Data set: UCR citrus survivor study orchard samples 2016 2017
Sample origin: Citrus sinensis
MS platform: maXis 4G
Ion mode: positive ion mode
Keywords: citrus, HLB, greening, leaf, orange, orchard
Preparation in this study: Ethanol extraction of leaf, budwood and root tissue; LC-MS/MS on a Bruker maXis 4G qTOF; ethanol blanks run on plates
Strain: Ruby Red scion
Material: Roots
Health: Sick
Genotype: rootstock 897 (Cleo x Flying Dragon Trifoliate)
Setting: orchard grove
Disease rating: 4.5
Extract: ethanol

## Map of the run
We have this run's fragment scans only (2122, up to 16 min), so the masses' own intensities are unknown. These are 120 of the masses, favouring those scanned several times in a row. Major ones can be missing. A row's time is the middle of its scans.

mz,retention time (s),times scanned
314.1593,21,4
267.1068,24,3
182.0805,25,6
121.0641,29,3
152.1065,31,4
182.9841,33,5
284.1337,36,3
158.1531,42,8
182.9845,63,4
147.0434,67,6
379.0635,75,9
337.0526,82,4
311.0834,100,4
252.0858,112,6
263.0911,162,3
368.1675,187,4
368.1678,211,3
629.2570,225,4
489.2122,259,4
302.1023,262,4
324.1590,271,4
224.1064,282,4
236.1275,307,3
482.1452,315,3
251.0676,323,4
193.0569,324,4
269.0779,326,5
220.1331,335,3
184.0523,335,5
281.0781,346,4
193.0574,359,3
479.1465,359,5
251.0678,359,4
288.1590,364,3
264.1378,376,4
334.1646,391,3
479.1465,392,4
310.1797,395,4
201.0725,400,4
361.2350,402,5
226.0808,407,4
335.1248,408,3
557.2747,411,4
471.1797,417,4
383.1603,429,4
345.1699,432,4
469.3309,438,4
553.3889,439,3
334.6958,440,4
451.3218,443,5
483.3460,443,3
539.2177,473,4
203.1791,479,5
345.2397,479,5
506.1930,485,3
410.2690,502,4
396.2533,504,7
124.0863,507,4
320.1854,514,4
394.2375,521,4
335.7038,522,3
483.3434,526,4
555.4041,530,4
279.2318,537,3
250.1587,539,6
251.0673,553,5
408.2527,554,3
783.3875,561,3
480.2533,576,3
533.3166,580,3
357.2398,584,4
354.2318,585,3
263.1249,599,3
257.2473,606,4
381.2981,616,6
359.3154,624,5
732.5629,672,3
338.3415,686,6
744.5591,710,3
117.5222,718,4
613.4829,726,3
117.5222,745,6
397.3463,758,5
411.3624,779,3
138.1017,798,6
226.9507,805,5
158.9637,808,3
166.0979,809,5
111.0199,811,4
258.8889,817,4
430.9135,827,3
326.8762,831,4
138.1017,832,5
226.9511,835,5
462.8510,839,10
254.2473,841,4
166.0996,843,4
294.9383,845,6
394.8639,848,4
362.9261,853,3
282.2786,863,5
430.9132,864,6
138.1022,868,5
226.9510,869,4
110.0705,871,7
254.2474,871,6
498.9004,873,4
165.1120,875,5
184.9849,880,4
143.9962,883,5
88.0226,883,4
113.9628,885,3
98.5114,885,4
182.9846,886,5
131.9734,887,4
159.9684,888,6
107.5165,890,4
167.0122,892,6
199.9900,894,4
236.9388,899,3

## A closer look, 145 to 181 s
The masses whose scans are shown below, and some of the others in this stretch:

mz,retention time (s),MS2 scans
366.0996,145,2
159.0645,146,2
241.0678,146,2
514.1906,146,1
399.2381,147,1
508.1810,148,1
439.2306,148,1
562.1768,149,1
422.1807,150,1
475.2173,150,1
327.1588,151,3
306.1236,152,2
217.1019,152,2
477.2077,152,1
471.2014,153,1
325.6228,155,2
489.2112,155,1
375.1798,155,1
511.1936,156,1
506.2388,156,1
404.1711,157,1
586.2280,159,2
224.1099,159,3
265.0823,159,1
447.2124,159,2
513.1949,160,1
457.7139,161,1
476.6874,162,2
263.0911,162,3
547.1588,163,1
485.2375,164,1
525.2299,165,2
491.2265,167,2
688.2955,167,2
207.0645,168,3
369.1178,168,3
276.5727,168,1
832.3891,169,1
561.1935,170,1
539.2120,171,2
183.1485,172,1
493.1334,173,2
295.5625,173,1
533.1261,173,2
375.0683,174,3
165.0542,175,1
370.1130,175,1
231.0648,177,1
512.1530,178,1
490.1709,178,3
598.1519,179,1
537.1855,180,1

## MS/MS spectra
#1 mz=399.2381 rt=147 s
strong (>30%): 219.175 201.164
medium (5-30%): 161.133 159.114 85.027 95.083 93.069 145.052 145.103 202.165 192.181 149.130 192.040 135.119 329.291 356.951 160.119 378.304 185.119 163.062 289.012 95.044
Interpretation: Likely formula C21H34O7 ([M+H]+, ion C21H35O7+). Confidence 0.79.
Annotated peaks:
- 85.027 = C4H5O2+
- 93.069 = C7H9+
- 149.130 = C11H17+
- 161.133 = C12H17+
- 201.164 = C15H21+
- 219.175 = C15H23O+

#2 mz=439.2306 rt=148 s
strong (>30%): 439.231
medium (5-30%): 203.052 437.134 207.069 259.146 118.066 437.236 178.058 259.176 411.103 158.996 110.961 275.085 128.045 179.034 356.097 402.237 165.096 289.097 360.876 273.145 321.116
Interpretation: Ion formula probably C21H36NaO8+. This scan alone may not settle the call.

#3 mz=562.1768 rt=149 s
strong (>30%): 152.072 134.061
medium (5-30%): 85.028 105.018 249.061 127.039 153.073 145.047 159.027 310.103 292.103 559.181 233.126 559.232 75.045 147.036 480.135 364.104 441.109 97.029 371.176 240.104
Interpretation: Likely formula C23H31NO15 ([M+H]+, ion C23H32NO15+). Confidence 0.95.
Annotated peaks:
- 75.045 = C3H7O2+
- 85.028 = C4H5O2+
- 97.029 = C5H5O2+
- 105.018 = C3H5O4+
- 127.039 = C6H7O3+
- 134.061 = C8H8NO+
- 159.027 = C6H7O5+
- 249.061 = C9H13O8+
- 292.103 = C11H18NO8+
- 480.135 = C18H26NO14+ (loss of C5H6O)

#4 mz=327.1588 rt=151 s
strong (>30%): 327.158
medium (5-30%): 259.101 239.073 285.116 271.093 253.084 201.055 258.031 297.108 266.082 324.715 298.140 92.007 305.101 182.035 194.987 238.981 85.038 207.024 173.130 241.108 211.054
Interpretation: Likely formula C20H22O4 ([M+H]+, ion C20H23O4+). Much of the strong signal is not assigned to this ion.

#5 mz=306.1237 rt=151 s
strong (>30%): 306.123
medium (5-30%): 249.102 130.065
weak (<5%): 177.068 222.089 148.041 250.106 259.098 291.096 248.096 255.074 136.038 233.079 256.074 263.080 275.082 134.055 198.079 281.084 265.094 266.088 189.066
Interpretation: Likely formula C18H15N3O2 ([M+H]+, ion C18H16N3O2+). Confidence 0.83.
Annotated peaks:
- 130.065 = C9H8N+
- 136.038 = C7H6NO2+
- 177.068 = C14H9+
- 222.089 = C15H12NO+ (loss of C3H4N2O)
- 249.102 = C16H13N2O+ (loss of C2H3NO)
- 263.080 = C16H11N2O2+ (loss of C2H5N)
- 265.094 = C16H13N2O2+ (loss of C2H3N)
- 275.082 = C17H11N2O2+ (loss of CH5N)
- 306.123 = C18H16N3O2+ (precursor)

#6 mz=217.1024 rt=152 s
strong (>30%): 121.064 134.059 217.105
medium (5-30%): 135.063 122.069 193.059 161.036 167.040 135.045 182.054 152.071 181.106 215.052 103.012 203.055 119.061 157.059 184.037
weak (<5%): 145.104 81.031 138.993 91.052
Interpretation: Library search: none. Formula candidates: C9H17N2O2S+ 0.08.

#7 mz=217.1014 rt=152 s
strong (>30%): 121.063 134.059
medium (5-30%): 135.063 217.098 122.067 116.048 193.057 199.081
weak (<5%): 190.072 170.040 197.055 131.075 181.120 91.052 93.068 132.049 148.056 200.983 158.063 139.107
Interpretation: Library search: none. Formula candidates: C9H17N2O2S+ 0.12.

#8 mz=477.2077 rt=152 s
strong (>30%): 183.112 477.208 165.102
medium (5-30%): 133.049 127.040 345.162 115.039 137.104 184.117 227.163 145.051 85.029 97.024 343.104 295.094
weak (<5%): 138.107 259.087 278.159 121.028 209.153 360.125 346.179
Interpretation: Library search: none. No confident formula. Mass differences fit C5H8O4 to 345.162. Fragments with one fitting formula: 115.039 C5H7O3+, 85.029 C4H5O2+.

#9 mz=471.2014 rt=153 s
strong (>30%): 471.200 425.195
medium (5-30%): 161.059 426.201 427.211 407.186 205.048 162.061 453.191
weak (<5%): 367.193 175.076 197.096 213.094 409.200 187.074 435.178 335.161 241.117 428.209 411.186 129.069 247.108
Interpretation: Tentative: Limonin (C26H30O8, [M+H]+), CC1(C)OC2CC(=O)OCC23C1CC(=O)C1(C)C3CCC2(C)C(c3ccoc3)OC(=O)C3OC321, or a close isomer.
Annotated peaks:
- 161.059 = C10H9O2+
- 175.076 = C11H11O2+
- 187.074 = C12H11O2+
- 197.096 = C14H13O+
- 205.048 = C11H9O4+
- 213.094 = C7H17O7+
- 407.186 = C25H27O5+ (loss of CH2O2 + H2O)
- 409.200 = C25H29O5+ (loss of CH2O3)
- 425.195 = C25H29O6+ (loss of CH2O2)
- 427.211 = C25H31O6+ (loss of CO2)
- 435.178 = C26H27O6+ (loss of 2 H2O)
- 453.191 = C26H29O7+ (loss of H2O)
- 471.200 = C26H31O8+ (precursor)

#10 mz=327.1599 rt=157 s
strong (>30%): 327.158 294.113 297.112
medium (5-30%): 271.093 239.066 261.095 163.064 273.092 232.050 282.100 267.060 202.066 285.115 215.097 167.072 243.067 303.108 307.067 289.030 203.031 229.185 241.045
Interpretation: The ion is C20H23O4+. This scan alone may not settle the call. Much of the strong signal is not assigned to this ion.

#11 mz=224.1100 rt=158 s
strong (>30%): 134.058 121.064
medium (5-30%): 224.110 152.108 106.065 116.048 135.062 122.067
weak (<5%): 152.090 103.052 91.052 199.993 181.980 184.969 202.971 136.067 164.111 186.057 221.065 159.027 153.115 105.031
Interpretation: The ion is C12H18NOS+. Confidence 0.99.
Annotated peaks:
- 106.065 = C7H8N+
- 116.048 = C8H6N+
- 121.064 = C8H9O+
- 134.058 = C8H8NO+ (loss of C4H10S)
- 152.108 = C9H14NO+ (loss of C3H4S)
- 224.110 = C12H18NOS+ (precursor)
Candidates for C12H17NOS [M+H]+, with the chance of each:
- 12% S-butyl 2-(methylamino)benzenecarbothioate, CCCCSC(=O)c1ccccc1NC
- 88% other

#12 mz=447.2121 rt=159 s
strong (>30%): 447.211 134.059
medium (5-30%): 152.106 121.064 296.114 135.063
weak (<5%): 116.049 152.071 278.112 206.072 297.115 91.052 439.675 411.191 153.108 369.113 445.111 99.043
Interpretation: Likely formula C23H30N2O7 ([M+H]+, ion C23H31N2O7+). Confidence 0.99.
Annotated peaks:
- 116.049 = C8H6N+
- 121.064 = C8H9O+
- 134.059 = C8H8NO+
- 152.071 = C8H10NO2+
- 152.106 = C9H14NO+
- 447.211 = C23H31N2O7+ (precursor)
Candidates for C23H30N2O7 [M+H]+, with the chance of each:
- 18% CNCCc1ccc(OC2OC(COC(=O)c3ccccc3NC)C(O)C(O)C2O)cc1 (in silico)
- 82% other

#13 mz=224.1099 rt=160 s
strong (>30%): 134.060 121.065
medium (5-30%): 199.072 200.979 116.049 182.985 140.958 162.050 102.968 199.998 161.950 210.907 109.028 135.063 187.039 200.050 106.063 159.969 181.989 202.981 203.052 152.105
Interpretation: Ion formula probably C12H18NOS+. Confidence 0.54.
Annotated peaks:
- 106.063 = C7H8N+
- 116.049 = C8H6N+
- 121.065 = C8H9O+
- 134.060 = C8H8NO+ (loss of C4H10S)
- 152.105 = C9H14NO+ (loss of C3H4S)

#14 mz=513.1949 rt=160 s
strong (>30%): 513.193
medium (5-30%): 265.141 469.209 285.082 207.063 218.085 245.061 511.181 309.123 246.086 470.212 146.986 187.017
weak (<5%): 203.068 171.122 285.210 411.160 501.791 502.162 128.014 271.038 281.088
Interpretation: Ion formula probably C22H34NaO12+. This scan alone may not settle the call.

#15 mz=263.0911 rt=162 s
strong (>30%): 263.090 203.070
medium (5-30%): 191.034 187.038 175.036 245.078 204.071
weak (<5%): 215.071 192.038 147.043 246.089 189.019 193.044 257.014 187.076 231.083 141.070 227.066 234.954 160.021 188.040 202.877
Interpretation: Likely formula C14H14O5 ([M+H]+, ion C14H15O5+). Confidence 0.98. Likely class: Coumarins and derivatives.
Annotated peaks:
- 187.038 = C11H7O3+ (loss of C3H8O2)
- 191.034 = C10H7O4+ (loss of C4H8O)
- 203.070 = C12H11O3+ (loss of C2H4O2)
- 215.071 = C13H11O3+ (loss of CH4O2)
- 245.078 = C14H13O4+ (loss of H2O)
- 263.090 = C14H15O5+ (precursor)

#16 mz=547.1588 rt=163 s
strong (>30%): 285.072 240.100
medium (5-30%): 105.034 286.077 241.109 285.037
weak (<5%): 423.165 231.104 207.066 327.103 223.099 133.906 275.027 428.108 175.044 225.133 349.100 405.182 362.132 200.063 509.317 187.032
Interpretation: Elutes with scan 15, and together they fit one molecule, C14H14O5, as [M+H]+ there and [2M+Na]+ here. The ion is then C28H28NaO10+.
Annotated peaks:
- 105.034 = C7H5O+
- 207.066 = C11H11O4+

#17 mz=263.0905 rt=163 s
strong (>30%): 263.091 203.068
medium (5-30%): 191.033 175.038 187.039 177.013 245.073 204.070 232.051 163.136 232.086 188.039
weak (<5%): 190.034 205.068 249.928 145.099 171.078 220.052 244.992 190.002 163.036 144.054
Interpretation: [M+H]+ of C14H14O5; best candidate, uncertain: Khellactone, CC1(C)Oc2ccc3ccc(=O)oc3c2C(O)C1O. Confidence 0.56. Likely class: Coumarins and derivatives.
Annotated peaks:
- 175.038 = C10H7O3+ (loss of C4H8O2)
- 187.039 = C11H7O3+ (loss of C3H8O2)
- 191.033 = C10H7O4+ (loss of C4H8O)
- 203.068 = C12H11O3+ (loss of C2H4O2)
- 263.091 = C14H15O5+ (precursor)
Candidates for C14H14O5 [M+H]+, with the chance of each:
- 56% Khellactone, CC1(C)Oc2ccc3ccc(=O)oc3c2C(O)C1O
- 18% CC1(C)Oc2c(ccc3ccc(=O)oc23)C(O)C1O
- 6% CC1(C)Oc2cc3oc(=O)ccc3cc2C(O)C1O
- 3% CC1(C)Oc2c(c3ccccc3oc2=O)C(O)C1O
- 17% other

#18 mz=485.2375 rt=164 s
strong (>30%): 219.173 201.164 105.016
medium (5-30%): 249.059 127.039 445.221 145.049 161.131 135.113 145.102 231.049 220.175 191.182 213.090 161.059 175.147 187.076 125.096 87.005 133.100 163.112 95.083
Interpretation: The ion is C24H37O10+. Confidence 0.99.
Annotated peaks:
- 105.016 = C3H5O4+
- 125.096 = C8H13O+
- 127.039 = C6H7O3+
- 133.100 = C10H13+
- 145.049 = C6H9O4+
- 161.059 = C10H9O2+
- 161.131 = C12H17+
- 163.112 = C11H15O+
- 175.147 = C13H19+
- 187.076 = C12H11O2+
- 201.164 = C15H21+
- 213.090 = C14H13O2+
- 219.173 = C15H23O+
- 231.049 = C9H11O7+
- 249.059 = C9H13O8+

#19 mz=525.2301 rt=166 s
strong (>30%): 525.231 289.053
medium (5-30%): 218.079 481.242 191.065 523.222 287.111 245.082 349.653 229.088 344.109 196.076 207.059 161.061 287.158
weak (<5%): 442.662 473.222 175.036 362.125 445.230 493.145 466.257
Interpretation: Ion formula probably C24H38NaO11+. This scan alone may not settle the call. Confidence 0.81.
Annotated peaks:
- 175.036 = C8H8NaO3+
- 245.082 = C14H13O4+
- 287.158 = C16H24NaO3+
- 481.242 = C23H38NaO9+ (loss of CO2)
- 525.231 = C24H38NaO11+ (precursor)

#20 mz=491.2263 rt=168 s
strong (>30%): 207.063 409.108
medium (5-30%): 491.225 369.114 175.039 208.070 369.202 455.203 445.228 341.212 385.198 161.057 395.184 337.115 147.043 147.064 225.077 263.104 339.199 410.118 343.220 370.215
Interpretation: Ion formula probably C26H35O9+. Confidence 0.81.
Annotated peaks:
- 147.043 = C9H7O2+
- 147.064 = C6H11O4+
- 175.039 = C10H7O3+
- 207.063 = C11H11O4+
- 263.104 = C18H15O2+
- 341.212 = C22H29O3+
- 369.114 = C17H21O9+
- 369.202 = C23H29O4+
- 385.198 = C23H29O5+
- 395.184 = C24H27O5+
- 455.203 = C26H31O7+ (loss of 2 H2O)
- 491.225 = C26H35O9+ (precursor)

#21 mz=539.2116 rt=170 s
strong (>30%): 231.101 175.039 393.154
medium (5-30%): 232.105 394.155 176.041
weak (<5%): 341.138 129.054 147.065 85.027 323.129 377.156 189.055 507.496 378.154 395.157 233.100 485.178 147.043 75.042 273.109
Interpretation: Likely formula C26H34O12 ([M+H]+, ion C26H35O12+). Confidence 0.96.
Annotated peaks:
- 129.054 = C6H9O3+
- 147.065 = C6H11O4+
- 175.039 = C10H7O3+
- 231.101 = C14H15O3+
- 341.138 = C20H21O5+
- 393.154 = C20H25O8+
Candidates for C26H34O12 [M+H]+, with the chance of each:
- 18% CC(C)=CCc1c(OC2OC(COC3OC(C)C(O)C(O)C3O)C(O)C(O)C2O)ccc2ccc(=O)oc12 (in silico)
- 82% other

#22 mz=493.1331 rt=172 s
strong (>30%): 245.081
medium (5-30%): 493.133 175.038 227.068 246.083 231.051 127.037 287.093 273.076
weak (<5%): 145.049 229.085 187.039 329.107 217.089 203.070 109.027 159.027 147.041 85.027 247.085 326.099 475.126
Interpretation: The ion is C23H25O12+. Confidence 0.99.
Annotated peaks:
- 127.037 = C6H7O3+
- 145.049 = C6H9O4+
- 175.038 = C10H7O3+
- 227.068 = C14H11O3+
- 229.085 = C14H13O3+
- 231.051 = C9H11O7+
- 245.081 = C14H13O4+
- 273.076 = C15H13O5+
- 287.093 = C16H15O5+
- 493.133 = C23H25O12+ (precursor)

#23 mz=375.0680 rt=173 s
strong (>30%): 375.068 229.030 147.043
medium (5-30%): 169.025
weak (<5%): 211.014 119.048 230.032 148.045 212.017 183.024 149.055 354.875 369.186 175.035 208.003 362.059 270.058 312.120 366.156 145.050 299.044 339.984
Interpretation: Likely formula C16H16O9 ([M+Na]+, ion C16H16NaO9+). Confidence 0.96.
Annotated peaks:
- 119.048 = C8H7O+
- 147.043 = C9H7O2+
- 169.025 = C9H6NaO2+
- 229.030 = C7H10NaO7+
- 375.068 = C16H16NaO9+ (precursor)
Candidates for C16H16O9 [M+Na]+, with the chance of each:
- 10% COC(=O)C(CC(=O)O)C(OC(=O)C=Cc1ccc(O)cc1)C(=O)O (in silico)
- 9% COC(=O)CC(C(=O)O)C(OC(=O)C=Cc1ccc(O)cc1)C(=O)O
- 81% other

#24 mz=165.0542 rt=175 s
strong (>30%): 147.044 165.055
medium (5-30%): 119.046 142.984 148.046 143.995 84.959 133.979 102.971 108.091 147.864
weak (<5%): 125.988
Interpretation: The ion is C9H9O3+. This scan alone may not settle the call. Confidence 0.93.
Annotated peaks:
- 147.044 = C9H7O2+ (loss of H2O)
- 165.055 = C9H9O3+ (precursor)

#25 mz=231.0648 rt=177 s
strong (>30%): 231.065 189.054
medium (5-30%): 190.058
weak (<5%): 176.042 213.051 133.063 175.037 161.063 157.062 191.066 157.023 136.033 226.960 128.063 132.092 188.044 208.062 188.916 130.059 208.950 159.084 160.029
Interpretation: The ion is C13H11O4+. This scan alone may not settle the call. Confidence 0.94.
Annotated peaks:
- 189.054 = C11H9O3+ (loss of C2H2O)
- 231.065 = C13H11O4+ (precursor)

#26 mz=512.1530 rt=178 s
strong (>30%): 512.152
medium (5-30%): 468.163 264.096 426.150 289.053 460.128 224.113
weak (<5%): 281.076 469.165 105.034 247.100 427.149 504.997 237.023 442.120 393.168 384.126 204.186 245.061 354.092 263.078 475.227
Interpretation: Likely formula C24H27NO10 ([M+Na]+, ion C24H27NNaO10+). This scan alone may not settle the call. Confidence 0.72.
Annotated peaks:
- 105.034 = C7H5O+
- 224.113 = C8H18NO6+
- 237.023 = C7H9O9+
- 245.061 = C8H14NaO7+
- 281.076 = C15H14NaO4+
- 354.092 = C17H17NNaO6+
- 393.168 = C22H26NaO5+
- 426.150 = C21H25NNaO7+ (loss of C3H2O3)
- 468.163 = C23H27NNaO8+ (loss of CO2)
- 512.152 = C24H27NNaO10+ (precursor)

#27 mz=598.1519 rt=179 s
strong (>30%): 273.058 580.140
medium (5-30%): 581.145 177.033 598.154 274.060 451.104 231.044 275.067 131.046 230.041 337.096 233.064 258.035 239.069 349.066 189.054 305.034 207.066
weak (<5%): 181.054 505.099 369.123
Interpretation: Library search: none. Formula candidates: C27H29NNaO13+ 0.61; C24H28N3O15+ 0.14. The first would be C27H29NO13 as [M+Na]+. If C27H29NNaO13+: assigned ions: 580.140 C27H27NNaO12+, 451.104 C24H19O9+, 258.035 C11H9NNaO5+, 239.069 C15H11O3+, 233.064 C9H13O7+, 230.041 C10H9NNaO4+, 207.066 C11H11O4+, 189.054 C11H9O3+, 131.046 C7H8NaO+. Mass differences fit H2O to 580.140.

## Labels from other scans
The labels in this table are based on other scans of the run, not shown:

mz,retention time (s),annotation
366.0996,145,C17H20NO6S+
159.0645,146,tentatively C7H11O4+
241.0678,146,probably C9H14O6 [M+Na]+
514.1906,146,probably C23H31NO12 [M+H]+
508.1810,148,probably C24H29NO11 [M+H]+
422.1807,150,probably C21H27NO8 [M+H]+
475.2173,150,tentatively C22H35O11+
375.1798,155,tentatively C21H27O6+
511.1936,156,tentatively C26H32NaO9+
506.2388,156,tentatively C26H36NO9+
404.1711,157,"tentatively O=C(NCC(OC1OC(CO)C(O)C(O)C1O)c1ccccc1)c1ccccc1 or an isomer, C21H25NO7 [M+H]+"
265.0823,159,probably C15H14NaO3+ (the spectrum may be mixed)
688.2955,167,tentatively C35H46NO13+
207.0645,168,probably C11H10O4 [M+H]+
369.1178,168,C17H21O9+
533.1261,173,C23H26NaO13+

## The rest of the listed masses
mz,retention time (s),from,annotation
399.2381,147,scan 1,probably C21H34O7 [M+H]+
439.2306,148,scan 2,tentatively C21H36NaO8+
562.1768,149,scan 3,probably C23H31NO15 [M+H]+
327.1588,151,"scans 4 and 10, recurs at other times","probably C20H22O4 [M+H]+ (the spectrum may be mixed) (perhaps background, or a peak's tail)"
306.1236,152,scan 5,probably C18H15N3O2 [M+H]+
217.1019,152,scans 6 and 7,unknown
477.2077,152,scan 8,unknown
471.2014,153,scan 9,"tentatively Limonin or an isomer, C26H30O8 [M+H]+"
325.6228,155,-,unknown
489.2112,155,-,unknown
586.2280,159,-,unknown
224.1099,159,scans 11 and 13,C12H18NOS+
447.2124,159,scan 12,probably C23H30N2O7 [M+H]+
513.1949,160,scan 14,tentatively C22H34NaO12+
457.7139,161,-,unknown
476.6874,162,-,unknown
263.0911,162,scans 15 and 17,"tentatively Khellactone, C14H14O5 [M+H]+"
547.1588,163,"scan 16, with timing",probably [2M+Na]+ of the molecule that gives 263.0911 (tentatively Khellactone)
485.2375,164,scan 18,C24H37O10+
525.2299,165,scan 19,tentatively C24H38NaO11+
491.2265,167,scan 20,tentatively C26H35O9+
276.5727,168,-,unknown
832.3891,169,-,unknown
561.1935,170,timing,probably [M+Na]+ of the molecule that gives 539.2120 (C26H34O12)
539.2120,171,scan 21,probably C26H34O12 [M+H]+
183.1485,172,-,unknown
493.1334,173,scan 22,C23H25O12+
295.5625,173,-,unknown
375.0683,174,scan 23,probably C16H16O9 [M+Na]+
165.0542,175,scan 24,probably C9H9O3+
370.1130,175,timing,probably [M+NH4]+ of the molecule that gives 375.0683 (C16H16O9)
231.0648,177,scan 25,probably C13H11O4+
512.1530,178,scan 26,probably C24H27NO10 [M+Na]+
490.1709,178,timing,probably [M+H]+ of the molecule that gives 512.1530 (C24H27NO10)
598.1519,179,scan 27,unknown
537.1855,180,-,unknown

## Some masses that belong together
- At 162 s, 2 masses probably come from one molecule, tentatively Khellactone (C14H14O5): 263.0911 [M+H]+ and 547.1588 [2M+Na]+.
- At 171 s, 2 masses probably come from one molecule, C26H34O12: 539.2120 [M+H]+ and 561.1935 [M+Na]+.
- At 174 s, 2 masses probably come from one molecule, C16H16O9: 375.0683 [M+Na]+ and 370.1130 [M+NH4]+.
- At 178 s, 2 masses probably come from one molecule, C24H27NO10: 512.1530 [M+Na]+ and 490.1709 [M+H]+.